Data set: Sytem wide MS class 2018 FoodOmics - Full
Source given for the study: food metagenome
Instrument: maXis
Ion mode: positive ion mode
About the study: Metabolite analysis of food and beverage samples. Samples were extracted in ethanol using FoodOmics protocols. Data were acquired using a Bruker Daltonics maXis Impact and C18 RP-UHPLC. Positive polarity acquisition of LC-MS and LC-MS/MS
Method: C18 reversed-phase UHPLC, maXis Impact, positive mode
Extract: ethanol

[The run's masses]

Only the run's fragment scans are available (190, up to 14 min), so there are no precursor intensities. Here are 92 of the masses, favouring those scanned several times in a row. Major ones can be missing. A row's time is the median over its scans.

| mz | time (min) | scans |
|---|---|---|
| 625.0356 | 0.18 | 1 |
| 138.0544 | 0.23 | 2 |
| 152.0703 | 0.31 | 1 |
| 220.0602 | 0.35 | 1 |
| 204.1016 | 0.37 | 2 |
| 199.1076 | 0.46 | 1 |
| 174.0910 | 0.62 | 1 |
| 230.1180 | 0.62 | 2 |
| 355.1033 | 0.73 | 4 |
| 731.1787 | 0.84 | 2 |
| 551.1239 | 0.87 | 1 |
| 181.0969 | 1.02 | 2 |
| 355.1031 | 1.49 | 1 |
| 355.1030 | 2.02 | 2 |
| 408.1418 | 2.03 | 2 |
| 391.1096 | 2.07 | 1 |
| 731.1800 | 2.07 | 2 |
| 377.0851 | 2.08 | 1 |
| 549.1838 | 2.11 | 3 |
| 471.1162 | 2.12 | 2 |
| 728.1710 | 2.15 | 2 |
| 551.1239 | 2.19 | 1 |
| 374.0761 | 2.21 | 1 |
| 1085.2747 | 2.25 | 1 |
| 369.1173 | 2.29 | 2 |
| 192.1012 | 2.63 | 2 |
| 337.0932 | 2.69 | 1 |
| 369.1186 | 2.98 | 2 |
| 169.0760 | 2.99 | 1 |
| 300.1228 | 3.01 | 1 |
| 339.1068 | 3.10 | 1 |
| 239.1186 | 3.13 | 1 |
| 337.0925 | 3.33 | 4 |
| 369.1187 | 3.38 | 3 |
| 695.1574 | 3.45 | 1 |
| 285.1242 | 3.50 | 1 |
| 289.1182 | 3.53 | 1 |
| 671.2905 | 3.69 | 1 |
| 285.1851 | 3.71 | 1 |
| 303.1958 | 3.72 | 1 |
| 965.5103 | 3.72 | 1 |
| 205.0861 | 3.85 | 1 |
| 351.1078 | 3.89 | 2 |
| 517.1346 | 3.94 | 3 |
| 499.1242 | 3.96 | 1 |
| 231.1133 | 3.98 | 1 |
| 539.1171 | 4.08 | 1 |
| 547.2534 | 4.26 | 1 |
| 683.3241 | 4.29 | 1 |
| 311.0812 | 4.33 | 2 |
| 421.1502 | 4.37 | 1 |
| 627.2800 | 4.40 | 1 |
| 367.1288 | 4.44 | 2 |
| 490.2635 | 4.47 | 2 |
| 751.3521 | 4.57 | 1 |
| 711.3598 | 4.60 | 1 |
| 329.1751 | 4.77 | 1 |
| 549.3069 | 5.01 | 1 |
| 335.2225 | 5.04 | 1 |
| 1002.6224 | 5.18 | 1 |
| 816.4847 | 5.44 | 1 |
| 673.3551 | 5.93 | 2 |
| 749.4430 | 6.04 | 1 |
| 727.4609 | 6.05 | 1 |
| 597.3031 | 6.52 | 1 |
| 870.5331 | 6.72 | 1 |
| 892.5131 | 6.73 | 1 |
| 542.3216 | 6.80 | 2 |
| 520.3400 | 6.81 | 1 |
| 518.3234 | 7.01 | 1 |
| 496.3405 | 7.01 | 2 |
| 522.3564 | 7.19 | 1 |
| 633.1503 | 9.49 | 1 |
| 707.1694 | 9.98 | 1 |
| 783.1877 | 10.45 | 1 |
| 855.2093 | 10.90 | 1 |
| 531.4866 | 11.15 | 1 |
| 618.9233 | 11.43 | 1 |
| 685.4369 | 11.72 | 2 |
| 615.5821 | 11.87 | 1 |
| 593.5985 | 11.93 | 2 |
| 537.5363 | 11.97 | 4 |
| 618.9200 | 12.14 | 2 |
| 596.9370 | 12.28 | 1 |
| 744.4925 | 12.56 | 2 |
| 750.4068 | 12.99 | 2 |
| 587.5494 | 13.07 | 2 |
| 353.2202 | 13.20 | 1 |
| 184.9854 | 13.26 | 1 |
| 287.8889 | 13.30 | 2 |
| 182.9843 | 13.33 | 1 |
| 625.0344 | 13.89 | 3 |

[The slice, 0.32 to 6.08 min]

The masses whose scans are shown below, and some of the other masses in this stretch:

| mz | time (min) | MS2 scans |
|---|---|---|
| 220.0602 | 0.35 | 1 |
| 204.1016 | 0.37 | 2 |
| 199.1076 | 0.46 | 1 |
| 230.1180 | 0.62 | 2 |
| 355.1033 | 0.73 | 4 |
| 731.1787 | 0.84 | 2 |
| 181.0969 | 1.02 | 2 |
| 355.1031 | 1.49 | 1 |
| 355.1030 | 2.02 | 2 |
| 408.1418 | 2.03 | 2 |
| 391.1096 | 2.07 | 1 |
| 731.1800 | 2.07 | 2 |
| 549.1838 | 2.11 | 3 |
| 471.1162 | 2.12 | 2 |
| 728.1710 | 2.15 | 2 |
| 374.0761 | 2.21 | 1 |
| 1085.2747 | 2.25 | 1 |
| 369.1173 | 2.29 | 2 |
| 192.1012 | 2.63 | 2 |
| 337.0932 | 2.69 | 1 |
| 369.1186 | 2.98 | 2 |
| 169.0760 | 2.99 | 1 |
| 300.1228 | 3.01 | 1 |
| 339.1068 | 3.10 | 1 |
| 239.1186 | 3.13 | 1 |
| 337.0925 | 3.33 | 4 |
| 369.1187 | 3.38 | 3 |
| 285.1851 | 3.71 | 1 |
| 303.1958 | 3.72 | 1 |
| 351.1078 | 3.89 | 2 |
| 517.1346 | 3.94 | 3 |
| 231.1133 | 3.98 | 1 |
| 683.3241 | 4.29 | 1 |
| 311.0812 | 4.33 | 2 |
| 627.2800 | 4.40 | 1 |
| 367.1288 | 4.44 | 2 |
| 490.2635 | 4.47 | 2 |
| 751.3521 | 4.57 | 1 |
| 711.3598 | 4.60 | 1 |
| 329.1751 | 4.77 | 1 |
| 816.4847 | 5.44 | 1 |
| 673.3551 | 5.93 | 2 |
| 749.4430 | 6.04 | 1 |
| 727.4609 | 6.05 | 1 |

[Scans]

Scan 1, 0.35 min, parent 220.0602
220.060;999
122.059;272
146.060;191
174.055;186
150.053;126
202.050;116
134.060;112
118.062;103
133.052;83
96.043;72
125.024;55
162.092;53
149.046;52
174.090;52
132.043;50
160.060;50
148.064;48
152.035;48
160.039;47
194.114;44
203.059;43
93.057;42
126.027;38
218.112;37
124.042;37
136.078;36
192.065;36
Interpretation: Ion formula probably C11H10NO4+. This ion alone may not settle the call. (p = 0.78).
Assigned peaks: 93.057: C6H7N+•; 96.043: C5H6NO+ (loss of C6H4O3); 122.059: C7H8NO+ (loss of C4H2O3); 125.024: C6H5O3+ (loss of C5H5NO); 132.043: C8H6NO+ (loss of C3H4O3); 133.052: C8H7NO+•; 134.060: C8H8NO+ (loss of C3H2O3); 146.060: C9H8NO+ (loss of C2H2O3); 149.046: C8H7NO2+•; 150.053: C8H8NO2+ (loss of C3H2O2); 152.035: C7H6NO3+ (loss of C4H4O); 160.039: C9H6NO2+ (loss of C2H4O2); 174.055: C10H8NO2+ (loss of CH2O2); 192.065: C10H10NO3+ (loss of CO); 202.050: C11H8NO3+ (loss of H2O); 203.059: C11H9NO3+•; 220.060: C11H10NO4+ precursor

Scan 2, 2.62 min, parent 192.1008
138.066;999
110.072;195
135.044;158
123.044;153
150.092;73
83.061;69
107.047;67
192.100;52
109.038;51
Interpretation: Ion formula probably C11H14NO2+. This scan alone may not settle the call. (p = 0.72).
Assigned peaks: 123.044: C7H7O2+ (loss of C4H7N); 135.044: C8H7O2+ (loss of C3H7N); 138.066: C8H10O2+•; 192.100: C11H14NO2+ precursor

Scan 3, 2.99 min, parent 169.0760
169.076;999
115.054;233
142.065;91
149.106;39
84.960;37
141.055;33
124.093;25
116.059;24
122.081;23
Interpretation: C11H9N2+; most likely C11H8N2 as [M+H]+. No structure assigned. This scan alone may not settle the call. (p = 0.93).
Assigned peaks: 115.054: C9H7+ (loss of C2H2N2); 142.065: C10H8N+ (loss of HCN); 169.076: C11H9N2+ precursor
Candidates for C11H8N2 [M+H]+, with the chance of each: Norharman, c1ccc2c(c1)[nH]c1cnccc12 (6%); Carboline, c1ccc2c(c1)[nH]c1ncccc12 (4%); not listed (90%)

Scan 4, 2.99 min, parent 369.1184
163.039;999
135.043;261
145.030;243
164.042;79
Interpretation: C17H21O9+; most likely C17H20O9 as [M+H]+. No structure assigned. (p = 0.99). Likely class: Cinnamic acids and derivatives.
Assigned peaks: 135.043: C8H7O2+; 163.039: C9H7O3+

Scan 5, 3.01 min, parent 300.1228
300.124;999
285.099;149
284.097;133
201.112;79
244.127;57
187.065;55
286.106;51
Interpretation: The ion is C17H18NO4+. This scan alone may not settle the call.

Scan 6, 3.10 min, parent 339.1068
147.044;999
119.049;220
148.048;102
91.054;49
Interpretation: Tentatively 4-P-Coumaroylquinic acid, O=C(C=Cc1ccc(O)cc1)OC1C(O)CC(O)(C(=O)O)CC1O or a related isomer (C16H18O8, [M+H]+). (p = 0.58).
Assigned peaks: 91.054: C7H7+; 119.049: C8H7O+; 147.044: C9H7O2+ (loss of C7H12O6)

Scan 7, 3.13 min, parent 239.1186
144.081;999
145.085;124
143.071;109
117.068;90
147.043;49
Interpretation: Formula candidates: C15H15N2O+, score 0.38. Fragments with one fitting formula: 144.081 C10H10N+.

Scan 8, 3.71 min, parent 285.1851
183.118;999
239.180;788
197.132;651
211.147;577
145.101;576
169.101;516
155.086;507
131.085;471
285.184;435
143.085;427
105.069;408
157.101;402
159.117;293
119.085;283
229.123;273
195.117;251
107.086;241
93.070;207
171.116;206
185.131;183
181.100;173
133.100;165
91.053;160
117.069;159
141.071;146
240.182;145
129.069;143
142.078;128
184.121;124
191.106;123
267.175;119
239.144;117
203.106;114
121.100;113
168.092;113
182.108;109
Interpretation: The ion is C19H25O2+. (p = 0.99).
Assigned peaks: 91.053: C7H7+ (loss of C12H18O2); 93.070: C7H9+ (loss of C12H16O2); 105.069: C8H9+ (loss of C11H16O2); 107.086: C8H11+ (loss of C11H14O2); 117.069: C9H9+ (loss of C10H16O2); 119.085: C9H11+ (loss of C10H14O2); 121.100: C9H13+ (loss of C10H12O2); 129.069: C10H9+ (loss of C9H16O2); 131.085: C10H11+ (loss of C9H14O2); 133.100: C10H13+ (loss of C9H12O2); 141.071: C11H9+ (loss of C8H16O2); 142.078: C11H10+•; 143.085: C11H11+ (loss of C8H14O2); 145.101: C11H13+ (loss of C8H12O2); 155.086: C12H11+ (loss of C7H14O2); 157.101: C12H13+ (loss of C7H12O2); 159.117: C12H15+ (loss of C7H10O2); 168.092: C13H12+•; 169.101: C13H13+ (loss of C6H12O2); 171.116: C13H15+ (loss of C6H10O2); 181.100: C14H13+ (loss of C5H12O2); 182.108: C14H14+•; 185.131: C14H17+ (loss of C5H8O2); 191.106: C12H15O2+ (loss of C7H10); 195.117: C15H15+ (loss of C4H10O2); 197.132: C15H17+ (loss of C4H8O2); 203.106: C13H15O2+ (loss of C6H10); 211.147: C16H19+ (loss of C3H6O2); 229.123: C15H17O2+ (loss of C4H8); 239.144: C17H19O+ (loss of C2H6O); 239.180: C18H23+ (loss of CH2O2); 267.175: C19H23O+ (loss of H2O); 285.184: C19H25O2+ precursor

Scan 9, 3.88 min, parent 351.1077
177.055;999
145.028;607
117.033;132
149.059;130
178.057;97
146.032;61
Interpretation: The ion is C17H19O8+. (p = 1.00). Likely class: Cinnamic acids and derivatives.
Assigned peaks: 117.033: C8H5O+; 145.028: C9H5O2+; 149.059: C9H9O2+; 177.055: C10H9O3+ (loss of C7H10O5)

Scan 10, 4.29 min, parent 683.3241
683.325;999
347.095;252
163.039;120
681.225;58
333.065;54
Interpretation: Ion formula probably C32H52NaO14+. (p = 0.87).
Assigned peaks: 163.039: C9H7O3+; 683.325: C32H52NaO14+ precursor
Candidates for C32H52O14 [M+Na]+, with the chance of each: CC1(C(=O)OC2OC(COC3OC(CO)C(O)C(O)C3O)C(O)C(O)C2O)CCCC2(C)C3CCC4CC3(CCC12)CC4(O)CO (11%); not listed (89%)

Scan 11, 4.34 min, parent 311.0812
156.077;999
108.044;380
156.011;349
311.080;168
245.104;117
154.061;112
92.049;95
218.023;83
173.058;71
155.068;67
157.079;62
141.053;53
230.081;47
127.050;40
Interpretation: [M+H]+ of C12H14N4O4S, probably Sulfadimethoxine, COc1cc(NS(=O)(=O)c2ccc(N)cc2)nc(OC)n1. (p = 0.79). Likely class: Benzene and substituted derivatives.
Assigned peaks: 92.049: C6H6N+ (piece *c1ccc(N)cc1); 108.044: C6H6NO+; 127.050: C5H7N2O2+ (loss of C7H8N2O2S); 154.061: C6H8N3O2+ (piece *Nc1cc(OC)nc(OC)n1); 156.011: C6H6NO2S+ (piece *S(=O)(=O)c1ccc(N)cc1); 156.077: C6H10N3O2+ (piece *Nc1cc(OC)nc(OC)n1); 218.023: C6H8N3O4S+ (piece *S(=O)(=O)Nc1cc(OC)nc(OC)n1); 245.104: C12H13N4O2+ (loss of H2O2S); 311.080: C12H15N4O4S+ precursor
Candidates for C12H14N4O4S [M+H]+, with the chance of each: Sulfadimethoxine, COc1cc(NS(=O)(=O)c2ccc(N)cc2)nc(OC)n1 (79%); sulphamoprine, COc1cc(OC)nc(NS(=O)(=O)c2ccc(N)cc2)n1 (9%); Sulfadoxine, COc1ncnc(NS(=O)(=O)c2ccc(N)cc2)c1OC (5%); not listed (7%)

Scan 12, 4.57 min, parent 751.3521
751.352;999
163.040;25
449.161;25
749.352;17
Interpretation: Ion formula probably C36H56NaO15+. This scan alone may not settle the call.

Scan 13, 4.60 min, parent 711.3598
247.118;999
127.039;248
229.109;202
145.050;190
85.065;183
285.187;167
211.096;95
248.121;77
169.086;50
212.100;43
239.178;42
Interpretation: Ion formula probably C36H55O14+. (p = 0.56).
Assigned peaks: 85.065: C5H9O+; 127.039: C6H7O3+; 169.086: C9H13O3+; 211.096: C11H15O4+; 239.178: C18H23+; 247.118: C11H19O6+

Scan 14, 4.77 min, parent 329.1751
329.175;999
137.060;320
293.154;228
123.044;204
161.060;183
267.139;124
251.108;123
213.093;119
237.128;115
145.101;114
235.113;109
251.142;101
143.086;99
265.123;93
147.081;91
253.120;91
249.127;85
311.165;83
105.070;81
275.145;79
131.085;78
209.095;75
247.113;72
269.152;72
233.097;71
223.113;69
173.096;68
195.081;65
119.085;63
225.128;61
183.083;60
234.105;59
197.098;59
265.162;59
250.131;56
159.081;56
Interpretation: C20H25O4+; most likely C20H24O4 as [M+H]+. No structure assigned. (p = 0.84).
Assigned peaks: 105.070: C8H9+; 119.085: C9H11+; 123.044: C7H7O2+; 131.085: C10H11+ (loss of C10H14O4); 137.060: C8H9O2+ (loss of C12H16O2); 143.086: C11H11+ (loss of C9H14O4); 145.101: C11H13+ (loss of C9H12O4); 147.081: C10H11O+ (loss of C10H14O3); 159.081: C11H11O+ (loss of C9H14O3); 161.060: C10H9O2+ (loss of C10H16O2); 173.096: C12H13O+ (loss of C8H12O3); 209.095: C15H13O+ (loss of C5H12O3); 225.128: C16H17O+ (loss of C4H8O3); 234.105: C17H14O+•; 237.128: C17H17O+ (loss of C3H8O3); 247.113: C18H15O+; 249.127: C18H17O+; 251.108: C17H15O2+; 251.142: C18H19O+ (loss of C2H6O3); 253.120: C17H17O2+ (loss of C3H8O2); 265.123: C18H17O2+; 269.152: C18H21O2+ (loss of C2H4O2); 293.154: C20H21O2+ (loss of 2 H2O); 311.165: C20H23O3+ (loss of H2O); 329.175: C20H25O4+ precursor

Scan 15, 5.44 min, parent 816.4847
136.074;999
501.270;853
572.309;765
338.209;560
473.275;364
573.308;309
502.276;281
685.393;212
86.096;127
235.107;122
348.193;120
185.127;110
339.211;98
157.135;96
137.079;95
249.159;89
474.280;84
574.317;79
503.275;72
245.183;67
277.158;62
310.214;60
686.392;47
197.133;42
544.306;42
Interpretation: C41H66N7O10+; most likely C41H65N7O10 as [M+H]+. No structure assigned. (p = 0.75).
Assigned peaks: 86.096: C5H12N+; 185.127: C9H17N2O2+; 197.133: C15H17+; 235.107: C12H15N2O3+; 249.159: C14H21N2O2+; 277.158: C20H21O+; 572.309: C29H42N5O7+; 574.317: C24H44N7O9+

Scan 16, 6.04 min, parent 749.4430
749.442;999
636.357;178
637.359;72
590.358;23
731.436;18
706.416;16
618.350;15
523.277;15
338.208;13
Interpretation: Formula candidates: C36H65N2O14+, score 0.11.

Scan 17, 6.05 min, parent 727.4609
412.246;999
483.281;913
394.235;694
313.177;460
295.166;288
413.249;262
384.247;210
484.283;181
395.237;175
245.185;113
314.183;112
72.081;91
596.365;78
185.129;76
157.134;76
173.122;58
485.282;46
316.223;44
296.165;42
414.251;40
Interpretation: Fragments with one fitting formula: 157.134 C8H17N2O+, 72.081 C4H10N+.

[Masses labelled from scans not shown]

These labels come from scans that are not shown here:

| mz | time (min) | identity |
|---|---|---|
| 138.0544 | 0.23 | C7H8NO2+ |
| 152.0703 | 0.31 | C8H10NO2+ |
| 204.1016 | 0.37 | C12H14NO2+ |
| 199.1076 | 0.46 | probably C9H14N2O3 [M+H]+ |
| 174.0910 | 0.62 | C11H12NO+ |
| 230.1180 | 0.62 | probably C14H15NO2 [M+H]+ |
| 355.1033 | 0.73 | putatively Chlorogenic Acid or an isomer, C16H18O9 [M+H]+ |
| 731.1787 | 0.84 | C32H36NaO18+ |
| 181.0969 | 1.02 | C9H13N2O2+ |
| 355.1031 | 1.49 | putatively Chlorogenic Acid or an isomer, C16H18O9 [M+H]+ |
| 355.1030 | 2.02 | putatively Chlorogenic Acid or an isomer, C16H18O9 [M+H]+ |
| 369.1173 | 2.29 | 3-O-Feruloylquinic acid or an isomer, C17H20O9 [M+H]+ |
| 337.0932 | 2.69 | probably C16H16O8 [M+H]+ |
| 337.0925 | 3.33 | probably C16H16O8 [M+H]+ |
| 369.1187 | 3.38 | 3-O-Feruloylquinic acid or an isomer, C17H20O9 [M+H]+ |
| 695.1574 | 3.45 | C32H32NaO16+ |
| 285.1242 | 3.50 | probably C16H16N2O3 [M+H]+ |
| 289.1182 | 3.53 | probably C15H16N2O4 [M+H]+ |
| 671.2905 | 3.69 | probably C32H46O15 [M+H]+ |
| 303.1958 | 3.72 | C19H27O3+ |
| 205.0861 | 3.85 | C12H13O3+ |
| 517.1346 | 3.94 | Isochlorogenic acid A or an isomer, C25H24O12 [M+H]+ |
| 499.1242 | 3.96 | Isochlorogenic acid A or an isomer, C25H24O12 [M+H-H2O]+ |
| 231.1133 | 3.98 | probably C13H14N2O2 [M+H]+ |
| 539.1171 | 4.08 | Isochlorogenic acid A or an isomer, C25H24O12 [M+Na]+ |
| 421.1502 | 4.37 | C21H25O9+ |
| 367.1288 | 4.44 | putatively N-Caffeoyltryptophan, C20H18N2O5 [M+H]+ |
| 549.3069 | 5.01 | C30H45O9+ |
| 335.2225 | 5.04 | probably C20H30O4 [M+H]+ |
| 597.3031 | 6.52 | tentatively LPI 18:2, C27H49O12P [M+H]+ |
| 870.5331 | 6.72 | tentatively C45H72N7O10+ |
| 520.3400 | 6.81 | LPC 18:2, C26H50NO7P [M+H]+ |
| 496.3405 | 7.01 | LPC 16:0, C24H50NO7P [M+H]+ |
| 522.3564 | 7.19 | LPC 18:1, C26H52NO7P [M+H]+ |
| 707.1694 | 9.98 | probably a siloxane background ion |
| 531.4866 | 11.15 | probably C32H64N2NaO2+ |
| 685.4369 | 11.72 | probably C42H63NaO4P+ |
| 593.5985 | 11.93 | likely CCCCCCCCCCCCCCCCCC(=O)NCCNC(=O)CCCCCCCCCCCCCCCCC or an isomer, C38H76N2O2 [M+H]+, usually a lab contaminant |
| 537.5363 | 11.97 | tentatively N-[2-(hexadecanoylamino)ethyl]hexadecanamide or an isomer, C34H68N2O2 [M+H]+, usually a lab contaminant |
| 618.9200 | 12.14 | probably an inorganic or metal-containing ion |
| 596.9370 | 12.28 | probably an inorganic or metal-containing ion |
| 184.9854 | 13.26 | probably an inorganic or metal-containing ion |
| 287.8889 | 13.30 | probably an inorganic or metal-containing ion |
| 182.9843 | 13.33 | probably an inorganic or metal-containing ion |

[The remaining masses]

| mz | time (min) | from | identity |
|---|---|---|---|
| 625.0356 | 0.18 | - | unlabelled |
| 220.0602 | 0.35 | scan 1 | tentatively C11H10NO4+ |
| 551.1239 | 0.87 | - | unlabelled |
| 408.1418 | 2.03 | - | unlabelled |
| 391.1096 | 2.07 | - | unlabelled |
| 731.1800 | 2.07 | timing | probably [2M+Na]+ of the molecule that gives 355.1030 (putatively Chlorogenic Acid or an isomer) |
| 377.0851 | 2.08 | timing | probably [M+Na]+ of the molecule that gives 355.1030 (putatively Chlorogenic Acid or an isomer) |
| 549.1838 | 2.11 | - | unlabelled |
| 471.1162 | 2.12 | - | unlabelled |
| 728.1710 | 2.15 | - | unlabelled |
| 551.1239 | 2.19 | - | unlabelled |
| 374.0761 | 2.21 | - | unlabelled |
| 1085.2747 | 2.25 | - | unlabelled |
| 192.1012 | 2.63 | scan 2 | tentatively C11H14NO2+ |
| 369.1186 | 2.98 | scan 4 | probably C17H20O9 [M+H]+ |
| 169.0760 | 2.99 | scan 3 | probably C11H8N2 [M+H]+ |
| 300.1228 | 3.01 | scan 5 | probably C17H18NO4+ |
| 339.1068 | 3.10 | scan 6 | tentatively 4-P-Coumaroylquinic acid or an isomer, C16H18O8 [M+H]+ |
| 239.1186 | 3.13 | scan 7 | unlabelled |
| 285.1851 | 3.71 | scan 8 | C19H25O2+ |
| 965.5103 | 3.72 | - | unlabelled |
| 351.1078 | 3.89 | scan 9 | C17H19O8+ |
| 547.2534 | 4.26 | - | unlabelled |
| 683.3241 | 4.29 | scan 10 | tentatively C32H52NaO14+ |
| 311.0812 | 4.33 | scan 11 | likely Sulfadimethoxine, C12H14N4O4S [M+H]+, often an added standard |
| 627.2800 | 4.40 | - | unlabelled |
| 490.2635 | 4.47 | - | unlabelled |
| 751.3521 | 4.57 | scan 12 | tentatively C36H56NaO15+ |
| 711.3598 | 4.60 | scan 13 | tentatively C36H55O14+ |
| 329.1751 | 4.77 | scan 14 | probably C20H24O4 [M+H]+ |
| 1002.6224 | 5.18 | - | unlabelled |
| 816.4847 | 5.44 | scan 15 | probably C41H65N7O10 [M+H]+ |
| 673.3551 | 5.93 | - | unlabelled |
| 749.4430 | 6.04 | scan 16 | unlabelled |
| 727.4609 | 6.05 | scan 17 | unlabelled |
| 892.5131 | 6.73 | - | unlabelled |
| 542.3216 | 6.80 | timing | probably [M+Na]+ of the molecule that gives 520.3400 (LPC 18:2) |
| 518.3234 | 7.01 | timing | probably [M+Na]+ of the molecule that gives 496.3405 (LPC 16:0) |
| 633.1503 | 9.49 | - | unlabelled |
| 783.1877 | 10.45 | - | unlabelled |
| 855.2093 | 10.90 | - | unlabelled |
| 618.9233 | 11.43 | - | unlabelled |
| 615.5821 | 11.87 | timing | probably [M+Na]+ of the molecule that gives 593.5985 (C38H76N2O2), usually a lab contaminant |
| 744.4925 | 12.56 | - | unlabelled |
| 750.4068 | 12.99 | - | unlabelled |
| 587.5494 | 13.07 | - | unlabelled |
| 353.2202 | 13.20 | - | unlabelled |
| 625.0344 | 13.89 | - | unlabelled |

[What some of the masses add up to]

- At 2.02 min, 3 masses probably come from one molecule, putatively Chlorogenic Acid or an isomer (C16H18O9): 355.1030 [M+H]+, 377.0851 [M+Na]+ and 731.1800 [2M+Na]+.
- At 6.81 min, 2 masses probably come from one molecule, LPC 18:2 (C26H50NO7P): 520.3400 [M+H]+ and 542.3216 [M+Na]+.
- At 7.01 min, 2 masses probably come from one molecule, LPC 16:0 (C24H50NO7P): 496.3405 [M+H]+ and 518.3234 [M+Na]+.
- At 11.93 min, 2 masses probably come from one molecule, likely CCCCCCCCCCCCCCCCCC(=O)NCCNC(=O)CCCCCCCCCCCCCCCCC or an isomer (C38H76N2O2), usually a lab contaminant: 593.5985 [M+H]+ and 615.5821 [M+Na]+.